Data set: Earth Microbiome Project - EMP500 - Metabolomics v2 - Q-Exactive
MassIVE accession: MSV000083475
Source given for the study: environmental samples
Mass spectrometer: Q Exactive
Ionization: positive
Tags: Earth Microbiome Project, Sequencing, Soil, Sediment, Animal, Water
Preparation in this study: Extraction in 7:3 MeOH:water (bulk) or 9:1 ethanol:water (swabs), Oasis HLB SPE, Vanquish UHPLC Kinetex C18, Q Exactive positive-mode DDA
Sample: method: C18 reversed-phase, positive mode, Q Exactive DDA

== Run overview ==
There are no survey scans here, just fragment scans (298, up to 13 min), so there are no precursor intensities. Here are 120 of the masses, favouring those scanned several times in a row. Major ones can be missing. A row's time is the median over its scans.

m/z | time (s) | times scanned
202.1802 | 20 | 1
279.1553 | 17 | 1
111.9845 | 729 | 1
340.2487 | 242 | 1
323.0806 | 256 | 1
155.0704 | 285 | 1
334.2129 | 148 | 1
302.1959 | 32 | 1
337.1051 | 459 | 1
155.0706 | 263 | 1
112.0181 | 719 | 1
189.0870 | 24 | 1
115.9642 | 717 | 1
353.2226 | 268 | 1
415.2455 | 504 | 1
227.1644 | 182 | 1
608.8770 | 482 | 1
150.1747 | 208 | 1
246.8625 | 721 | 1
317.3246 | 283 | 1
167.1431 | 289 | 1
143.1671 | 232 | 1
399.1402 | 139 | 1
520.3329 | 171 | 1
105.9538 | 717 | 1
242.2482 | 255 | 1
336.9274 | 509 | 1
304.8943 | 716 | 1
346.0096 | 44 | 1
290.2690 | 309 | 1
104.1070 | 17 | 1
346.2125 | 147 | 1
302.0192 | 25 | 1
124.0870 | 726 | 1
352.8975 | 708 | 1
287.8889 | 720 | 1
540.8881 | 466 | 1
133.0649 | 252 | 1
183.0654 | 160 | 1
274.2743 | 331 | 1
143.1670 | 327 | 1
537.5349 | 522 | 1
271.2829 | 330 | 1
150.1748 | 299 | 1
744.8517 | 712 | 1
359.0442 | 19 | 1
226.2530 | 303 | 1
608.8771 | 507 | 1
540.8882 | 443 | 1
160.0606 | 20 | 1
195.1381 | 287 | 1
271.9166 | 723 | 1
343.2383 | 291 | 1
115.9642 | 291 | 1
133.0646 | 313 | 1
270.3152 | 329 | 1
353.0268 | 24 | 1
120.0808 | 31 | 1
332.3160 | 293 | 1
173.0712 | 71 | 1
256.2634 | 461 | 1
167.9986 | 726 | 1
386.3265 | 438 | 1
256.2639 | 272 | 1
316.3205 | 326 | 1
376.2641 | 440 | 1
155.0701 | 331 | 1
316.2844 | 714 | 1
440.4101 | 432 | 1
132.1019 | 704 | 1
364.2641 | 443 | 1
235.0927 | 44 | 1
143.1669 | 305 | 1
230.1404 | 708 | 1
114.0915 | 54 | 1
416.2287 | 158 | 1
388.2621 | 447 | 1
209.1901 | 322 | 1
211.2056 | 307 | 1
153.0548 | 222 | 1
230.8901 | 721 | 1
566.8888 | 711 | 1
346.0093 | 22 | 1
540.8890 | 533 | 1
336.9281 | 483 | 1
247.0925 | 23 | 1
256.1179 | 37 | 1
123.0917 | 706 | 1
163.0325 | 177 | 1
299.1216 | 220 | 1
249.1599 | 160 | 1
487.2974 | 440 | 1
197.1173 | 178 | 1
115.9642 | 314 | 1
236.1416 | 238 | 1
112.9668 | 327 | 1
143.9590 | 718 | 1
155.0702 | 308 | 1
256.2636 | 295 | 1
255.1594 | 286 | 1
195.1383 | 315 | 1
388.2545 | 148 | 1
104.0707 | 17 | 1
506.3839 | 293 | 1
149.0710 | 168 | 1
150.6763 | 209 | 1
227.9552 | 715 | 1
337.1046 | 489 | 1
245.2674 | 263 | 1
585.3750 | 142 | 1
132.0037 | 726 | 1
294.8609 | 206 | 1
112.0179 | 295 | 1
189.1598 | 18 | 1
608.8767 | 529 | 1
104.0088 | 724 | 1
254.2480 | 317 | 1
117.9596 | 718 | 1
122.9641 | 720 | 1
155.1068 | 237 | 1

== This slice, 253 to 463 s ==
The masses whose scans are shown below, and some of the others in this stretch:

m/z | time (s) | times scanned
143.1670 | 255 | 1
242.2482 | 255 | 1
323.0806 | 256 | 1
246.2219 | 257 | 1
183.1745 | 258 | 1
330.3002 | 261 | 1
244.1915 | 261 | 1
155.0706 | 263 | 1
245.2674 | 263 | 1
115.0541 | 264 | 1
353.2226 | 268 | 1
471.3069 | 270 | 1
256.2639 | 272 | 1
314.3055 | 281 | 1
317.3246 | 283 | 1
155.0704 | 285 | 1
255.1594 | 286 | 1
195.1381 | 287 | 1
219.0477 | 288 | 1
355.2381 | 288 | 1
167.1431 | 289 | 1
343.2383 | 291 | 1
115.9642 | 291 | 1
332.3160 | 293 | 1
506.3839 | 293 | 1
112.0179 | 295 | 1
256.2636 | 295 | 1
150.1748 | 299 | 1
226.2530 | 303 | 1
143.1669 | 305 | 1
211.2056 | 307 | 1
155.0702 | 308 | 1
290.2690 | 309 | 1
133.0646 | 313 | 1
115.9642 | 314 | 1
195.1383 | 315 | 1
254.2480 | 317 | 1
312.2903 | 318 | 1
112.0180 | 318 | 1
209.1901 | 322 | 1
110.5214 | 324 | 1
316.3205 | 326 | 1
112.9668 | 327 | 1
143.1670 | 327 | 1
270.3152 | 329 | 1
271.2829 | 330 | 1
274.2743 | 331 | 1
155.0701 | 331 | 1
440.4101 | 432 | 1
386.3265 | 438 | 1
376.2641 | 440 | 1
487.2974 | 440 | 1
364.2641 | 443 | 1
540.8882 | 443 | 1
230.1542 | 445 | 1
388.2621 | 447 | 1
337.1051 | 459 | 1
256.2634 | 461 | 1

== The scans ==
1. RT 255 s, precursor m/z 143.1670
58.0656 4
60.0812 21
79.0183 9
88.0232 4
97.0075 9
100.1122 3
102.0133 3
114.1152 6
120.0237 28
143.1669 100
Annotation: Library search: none. No confident formula. Small ions: 100.1122 C6H14N+.

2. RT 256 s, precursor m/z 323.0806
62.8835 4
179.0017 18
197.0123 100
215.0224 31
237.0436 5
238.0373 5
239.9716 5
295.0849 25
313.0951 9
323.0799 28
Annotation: Reads as metal adduct ion. (p = 0.71)

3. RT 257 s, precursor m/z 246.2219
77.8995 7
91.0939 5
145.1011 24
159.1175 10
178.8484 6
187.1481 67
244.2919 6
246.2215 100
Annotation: The ion is C17H28N+. (p = 0.99).
Assigned peaks: 145.1011 = C11H13+; 159.1175 = C12H15+ loss of C5H13N; 187.1481 = C14H19+ loss of C3H9N; 246.2215 = C17H28N+ precursor

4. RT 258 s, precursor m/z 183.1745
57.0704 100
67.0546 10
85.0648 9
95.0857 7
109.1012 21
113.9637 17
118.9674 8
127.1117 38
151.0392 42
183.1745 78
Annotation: The ion is C12H23O+. (p = 1.00).
Assigned peaks: 57.0704 = C4H9+; 67.0546 = C5H7+; 85.0648 = C5H9O+ loss of C7H14; 95.0857 = C7H11+ loss of C5H12O; 109.1012 = C8H13+ loss of C4H10O; 127.1117 = C8H15O+ loss of C4H8; 183.1745 = C12H23O+ precursor
Possible structures for C12H24O2 [M+H-H2O]+ (probability): CCCCCCCC(=O)CCC(C)O (in silico), p=0.07; CCCCCCCC(=O)CC(C)(C)O (in silico), p=0.04; none of these, p=0.89

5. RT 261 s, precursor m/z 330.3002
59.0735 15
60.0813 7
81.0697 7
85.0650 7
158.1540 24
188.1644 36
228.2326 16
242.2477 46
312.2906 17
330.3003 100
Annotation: The ion is C19H40NO3+. (p = 0.98).
Assigned peaks: 60.0813 = C3H10N+; 81.0697 = C6H9+; 85.0650 = C5H9O+; 158.1540 = C9H20NO+; 188.1644 = C10H22NO2+; 228.2326 = C14H30NO+; 242.2477 = C15H32NO+ loss of C4H8O2; 312.2906 = C19H38NO2+ loss of H2O; 330.3003 = C19H40NO3+ precursor

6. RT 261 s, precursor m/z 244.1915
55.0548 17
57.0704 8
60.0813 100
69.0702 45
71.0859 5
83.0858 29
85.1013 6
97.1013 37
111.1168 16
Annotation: Ion formula probably C13H26NO3+. This ion alone may not settle the call. (p = 0.67).
Assigned peaks: 55.0548 = C4H7+; 57.0704 = C4H9+; 60.0813 = C3H10N+; 69.0702 = C5H9+; 71.0859 = C5H11+; 83.0858 = C6H11+; 85.1013 = C6H13+; 97.1013 = C7H13+; 111.1168 = C8H15+

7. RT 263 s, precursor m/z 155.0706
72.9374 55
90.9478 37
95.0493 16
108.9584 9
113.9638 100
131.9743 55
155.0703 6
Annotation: The ion is C8H11O3+. Much of the strong signal is not assigned to this ion.

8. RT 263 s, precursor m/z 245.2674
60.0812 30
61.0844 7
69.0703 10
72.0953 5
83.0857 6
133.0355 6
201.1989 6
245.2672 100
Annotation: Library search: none. No confident formula.

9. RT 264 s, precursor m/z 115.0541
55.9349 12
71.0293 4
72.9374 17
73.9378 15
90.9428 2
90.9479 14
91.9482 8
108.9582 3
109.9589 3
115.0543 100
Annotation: Reads as inorganic or metal-containing ion. (p = 0.80)

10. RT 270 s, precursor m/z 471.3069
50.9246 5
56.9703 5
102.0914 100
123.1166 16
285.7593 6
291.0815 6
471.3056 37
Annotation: Ion C24H43N2O7+, likely [M+H]+ of C24H42N2O7; structure open. This scan alone may not settle the call. (p = 0.74).
Assigned peaks: 102.0914 = C5H12NO+; 123.1166 = C9H15+; 471.3056 = C24H43N2O7+ precursor

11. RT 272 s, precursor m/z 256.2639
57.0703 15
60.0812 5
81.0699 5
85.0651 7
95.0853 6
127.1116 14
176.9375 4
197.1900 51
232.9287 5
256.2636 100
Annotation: Ion C16H34NO+, likely [M]+ of C16H34NO; structure open. (p = 0.86).
Assigned peaks: 57.0703 = C4H9+; 60.0812 = C3H10N+; 81.0699 = C6H9+; 85.0651 = C5H9O+; 95.0853 = C7H11+; 127.1116 = C8H15O+; 197.1900 = C13H25O+ loss of C3H9N; 256.2636 = C16H34NO+ precursor
Possible structures for C16H34NO [M]+ (probability): CCCCCCCC(=O)CCCCC[N+](C)(C)C (in silico), p=0.16; none of these, p=0.84

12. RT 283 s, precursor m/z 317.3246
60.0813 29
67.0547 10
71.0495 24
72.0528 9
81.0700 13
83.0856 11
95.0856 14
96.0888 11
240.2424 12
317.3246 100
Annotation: Ion formula probably C19H42NO2+. The selected precursor is its M+1 isotope peak. (p = 0.67)

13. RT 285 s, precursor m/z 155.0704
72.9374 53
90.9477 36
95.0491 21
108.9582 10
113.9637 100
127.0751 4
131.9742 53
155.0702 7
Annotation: The ion is C8H11O3+. Much of the strong signal is not assigned to this ion.

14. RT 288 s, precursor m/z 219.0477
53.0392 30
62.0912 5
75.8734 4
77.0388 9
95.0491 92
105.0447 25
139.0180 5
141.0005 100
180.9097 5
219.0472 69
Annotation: [M+H]+ of C12H10O2S, probably Diphenylsulfone, O=S(=O)(c1ccccc1)c1ccccc1. (p = 0.90). Likely class: Benzene and substituted derivatives.
Assigned peaks: 53.0392 = C4H5+; 77.0388 = C6H5+ phenyl; 95.0491 = C6H7O+; 141.0005 = C6H5O2S+ loss of C6H6; 219.0472 = C12H11O2S+ precursor
Possible structures for C12H10O2S [M+H]+ (probability): Diphenylsulfone, O=S(=O)(c1ccccc1)c1ccccc1, p=0.90; none of these, p=0.10

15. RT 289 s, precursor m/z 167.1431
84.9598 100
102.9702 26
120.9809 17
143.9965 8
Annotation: The ion is C11H19O+. This scan alone may not settle the call. Much of the strong signal is not assigned to this ion.

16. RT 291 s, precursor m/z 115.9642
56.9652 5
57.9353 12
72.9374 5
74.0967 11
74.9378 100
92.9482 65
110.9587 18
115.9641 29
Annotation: Reads as inorganic or metal-containing ion. (p = 0.80)

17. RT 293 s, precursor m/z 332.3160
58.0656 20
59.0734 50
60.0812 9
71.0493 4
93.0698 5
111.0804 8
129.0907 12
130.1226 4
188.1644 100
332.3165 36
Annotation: Ion formula probably C19H42NO3+. (p = 0.89).
Assigned peaks: 58.0656 = C3H8N+; 60.0812 = C3H10N+; 71.0493 = C4H7O+; 93.0698 = C7H9+; 111.0804 = C7H11O+; 129.0907 = C7H13O2+; 130.1226 = C7H16NO+; 188.1644 = C10H22NO2+; 332.3165 = C19H42NO3+ precursor

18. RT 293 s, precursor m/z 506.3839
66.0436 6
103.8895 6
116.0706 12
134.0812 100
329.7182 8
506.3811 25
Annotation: Ion formula probably C30H52NO5+. This scan alone may not settle the call. (p = 0.74).
Assigned peaks: 116.0706 = C5H10NO2+; 134.0812 = C5H12NO3+; 506.3811 = C30H52NO5+ precursor

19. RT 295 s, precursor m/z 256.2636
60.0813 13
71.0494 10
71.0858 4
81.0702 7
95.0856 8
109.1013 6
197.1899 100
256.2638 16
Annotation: Ion C16H34NO+, likely [M]+ of C16H34NO; structure open. (p = 0.92).
Assigned peaks: 60.0813 = C3H10N+; 71.0494 = C4H7O+; 71.0858 = C5H11+; 81.0702 = C6H9+; 95.0856 = C7H11+; 109.1013 = C8H13+; 197.1899 = C13H25O+ loss of C3H9N; 256.2638 = C16H34NO+ precursor
Possible structures for C16H34NO [M]+ (probability): CCCCCCCCCC(=O)CCC[N+](C)(C)C (in silico), p=0.19; none of these, p=0.81

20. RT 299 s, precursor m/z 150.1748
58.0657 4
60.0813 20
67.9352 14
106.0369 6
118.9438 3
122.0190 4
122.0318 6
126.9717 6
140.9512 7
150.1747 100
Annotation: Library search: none. No confident formula.

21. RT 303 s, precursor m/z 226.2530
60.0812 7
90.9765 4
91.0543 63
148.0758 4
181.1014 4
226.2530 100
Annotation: Ion formula probably C15H32N+.

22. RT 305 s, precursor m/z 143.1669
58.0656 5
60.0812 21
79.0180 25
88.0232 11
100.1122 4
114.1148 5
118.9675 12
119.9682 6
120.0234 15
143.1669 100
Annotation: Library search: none. No confident formula. Small ions: 100.1122 C6H14N+.

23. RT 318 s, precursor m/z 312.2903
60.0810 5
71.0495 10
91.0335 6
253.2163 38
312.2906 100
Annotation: The ion is C19H38NO2+. (p = 0.96).
Assigned peaks: 60.0810 = C3H10N+; 71.0495 = C4H7O+; 253.2163 = C16H29O2+ loss of C3H9N; 312.2906 = C19H38NO2+ precursor

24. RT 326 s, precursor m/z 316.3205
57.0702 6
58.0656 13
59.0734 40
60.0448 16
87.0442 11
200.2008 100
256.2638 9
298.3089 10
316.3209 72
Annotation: Ion formula probably C19H42NO2+. This scan alone may not settle the call. (p = 0.89).
Assigned peaks: 57.0702 = C4H9+; 58.0656 = C3H8N+; 60.0448 = C2H6NO+; 87.0442 = C4H7O2+; 200.2008 = C12H26NO+; 256.2638 = C16H34NO+ loss of C3H8O; 316.3209 = C19H42NO2+ precursor

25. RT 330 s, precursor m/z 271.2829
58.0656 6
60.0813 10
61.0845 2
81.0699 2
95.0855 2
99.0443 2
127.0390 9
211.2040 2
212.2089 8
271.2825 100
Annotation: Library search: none. No confident formula. Precursor loses C3H9N to 212.2089. Small ions: 60.0813 C3H10N+, 58.0656 C3H8N+.

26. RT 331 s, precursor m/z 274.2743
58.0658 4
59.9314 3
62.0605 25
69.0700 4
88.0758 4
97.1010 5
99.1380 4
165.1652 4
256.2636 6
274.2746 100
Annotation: Ion C16H36NO2+, likely [M+H]+ of C16H35NO2; structure open. (p = 0.93). Likely class: Organonitrogen compounds.
Assigned peaks: 58.0658 = C3H8N+; 62.0605 = C2H8NO+; 69.0700 = C5H9+; 88.0758 = C4H10NO+; 97.1010 = C7H13+; 256.2636 = C16H34NO+ loss of H2O; 274.2746 = C16H36NO2+ precursor
Possible structures for C16H35NO2 [M+H]+ (probability): 2-(2-hydroxyethylamino)tetradecan-1-ol, CCCCCCCCCCCCC(CO)NCCO, p=0.26; 2-hydroxy-N,N-dimethyltetradecan-1-amine oxide, CCCCCCCCCCCCC(O)C[N+](C)(C)[O-], p=0.06; 14-(2-hydroxyethylamino)tetradecan-1-ol, OCCCCCCCCCCCCCCNCCO, p=0.04; none of these, p=0.64

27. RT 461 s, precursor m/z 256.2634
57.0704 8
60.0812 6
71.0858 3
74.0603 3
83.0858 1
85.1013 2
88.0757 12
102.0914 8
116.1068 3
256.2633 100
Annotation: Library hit: Palmitamide; C16H33NO; [M+H]+; CCCCCCCCCCCCCCCC(N)=O. Branching and double-bond position are not determined by this spectrum. Compound class: Lipids and lipid-like molecules / Fatty Acyls.
Assigned peaks: 57.0704 = C4H9+; 71.0858 = C5H11+; 74.0603 = C3H8NO+; 83.0858 = C6H11+; 85.1013 = C6H13+; 88.0757 = C4H10NO+; 102.0914 = C5H12NO+; 116.1068 = C6H14NO+; 256.2633 = C16H34NO+ precursor

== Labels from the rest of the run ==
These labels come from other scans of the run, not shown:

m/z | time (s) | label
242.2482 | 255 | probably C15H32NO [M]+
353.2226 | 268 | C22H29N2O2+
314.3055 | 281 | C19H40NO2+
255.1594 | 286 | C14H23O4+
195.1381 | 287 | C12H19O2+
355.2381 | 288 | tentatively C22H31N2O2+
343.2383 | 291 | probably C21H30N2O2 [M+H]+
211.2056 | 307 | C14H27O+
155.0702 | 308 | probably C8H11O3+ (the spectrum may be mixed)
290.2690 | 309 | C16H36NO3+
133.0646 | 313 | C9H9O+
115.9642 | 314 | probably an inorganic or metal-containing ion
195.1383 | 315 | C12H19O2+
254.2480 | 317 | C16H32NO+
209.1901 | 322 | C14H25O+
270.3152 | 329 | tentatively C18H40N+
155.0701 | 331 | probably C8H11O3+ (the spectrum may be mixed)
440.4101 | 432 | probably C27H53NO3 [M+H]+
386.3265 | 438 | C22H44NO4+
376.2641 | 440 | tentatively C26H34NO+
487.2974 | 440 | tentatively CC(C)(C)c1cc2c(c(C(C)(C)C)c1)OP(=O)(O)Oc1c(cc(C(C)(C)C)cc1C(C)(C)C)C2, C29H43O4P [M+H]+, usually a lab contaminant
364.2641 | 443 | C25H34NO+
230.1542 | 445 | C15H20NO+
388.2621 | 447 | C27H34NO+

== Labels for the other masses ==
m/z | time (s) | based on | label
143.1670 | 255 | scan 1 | no label
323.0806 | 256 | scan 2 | probably a metal adduct ion
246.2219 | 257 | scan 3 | C17H28N+
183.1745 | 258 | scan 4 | C12H23O+
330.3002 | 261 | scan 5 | C19H40NO3+
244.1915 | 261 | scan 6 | tentatively C13H26NO3+
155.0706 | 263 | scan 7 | probably C8H11O3+ (the spectrum may be mixed)
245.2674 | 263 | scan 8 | no label
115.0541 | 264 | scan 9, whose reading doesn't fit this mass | no label
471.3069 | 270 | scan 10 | probably C24H42N2O7 [M+H]+
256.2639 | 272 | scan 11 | probably C16H34NO [M]+
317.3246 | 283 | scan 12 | perhaps an isotope peak of C19H42NO2+
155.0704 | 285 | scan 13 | probably C8H11O3+ (the spectrum may be mixed)
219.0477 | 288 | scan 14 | likely Diphenylsulfone, C12H10O2S [M+H]+, usually a lab contaminant
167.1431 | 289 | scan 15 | probably C11H19O+ (the spectrum may be mixed)
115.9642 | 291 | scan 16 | probably an inorganic or metal-containing ion
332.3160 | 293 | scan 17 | tentatively C19H42NO3+
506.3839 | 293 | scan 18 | tentatively C30H52NO5+
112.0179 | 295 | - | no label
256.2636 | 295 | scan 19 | probably C16H34NO [M]+
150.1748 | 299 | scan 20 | no label
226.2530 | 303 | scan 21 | tentatively C15H32N+
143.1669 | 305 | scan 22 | no label
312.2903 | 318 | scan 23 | C19H38NO2+
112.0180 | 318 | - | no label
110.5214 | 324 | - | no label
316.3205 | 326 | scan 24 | tentatively C19H42NO2+
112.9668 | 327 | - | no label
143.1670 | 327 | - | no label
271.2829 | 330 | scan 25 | no label
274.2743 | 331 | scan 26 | probably C16H35NO2 [M+H]+
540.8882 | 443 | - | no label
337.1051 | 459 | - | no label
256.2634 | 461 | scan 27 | putatively Palmitamide or an isomer, C16H33NO [M+H]+, usually a lab contaminant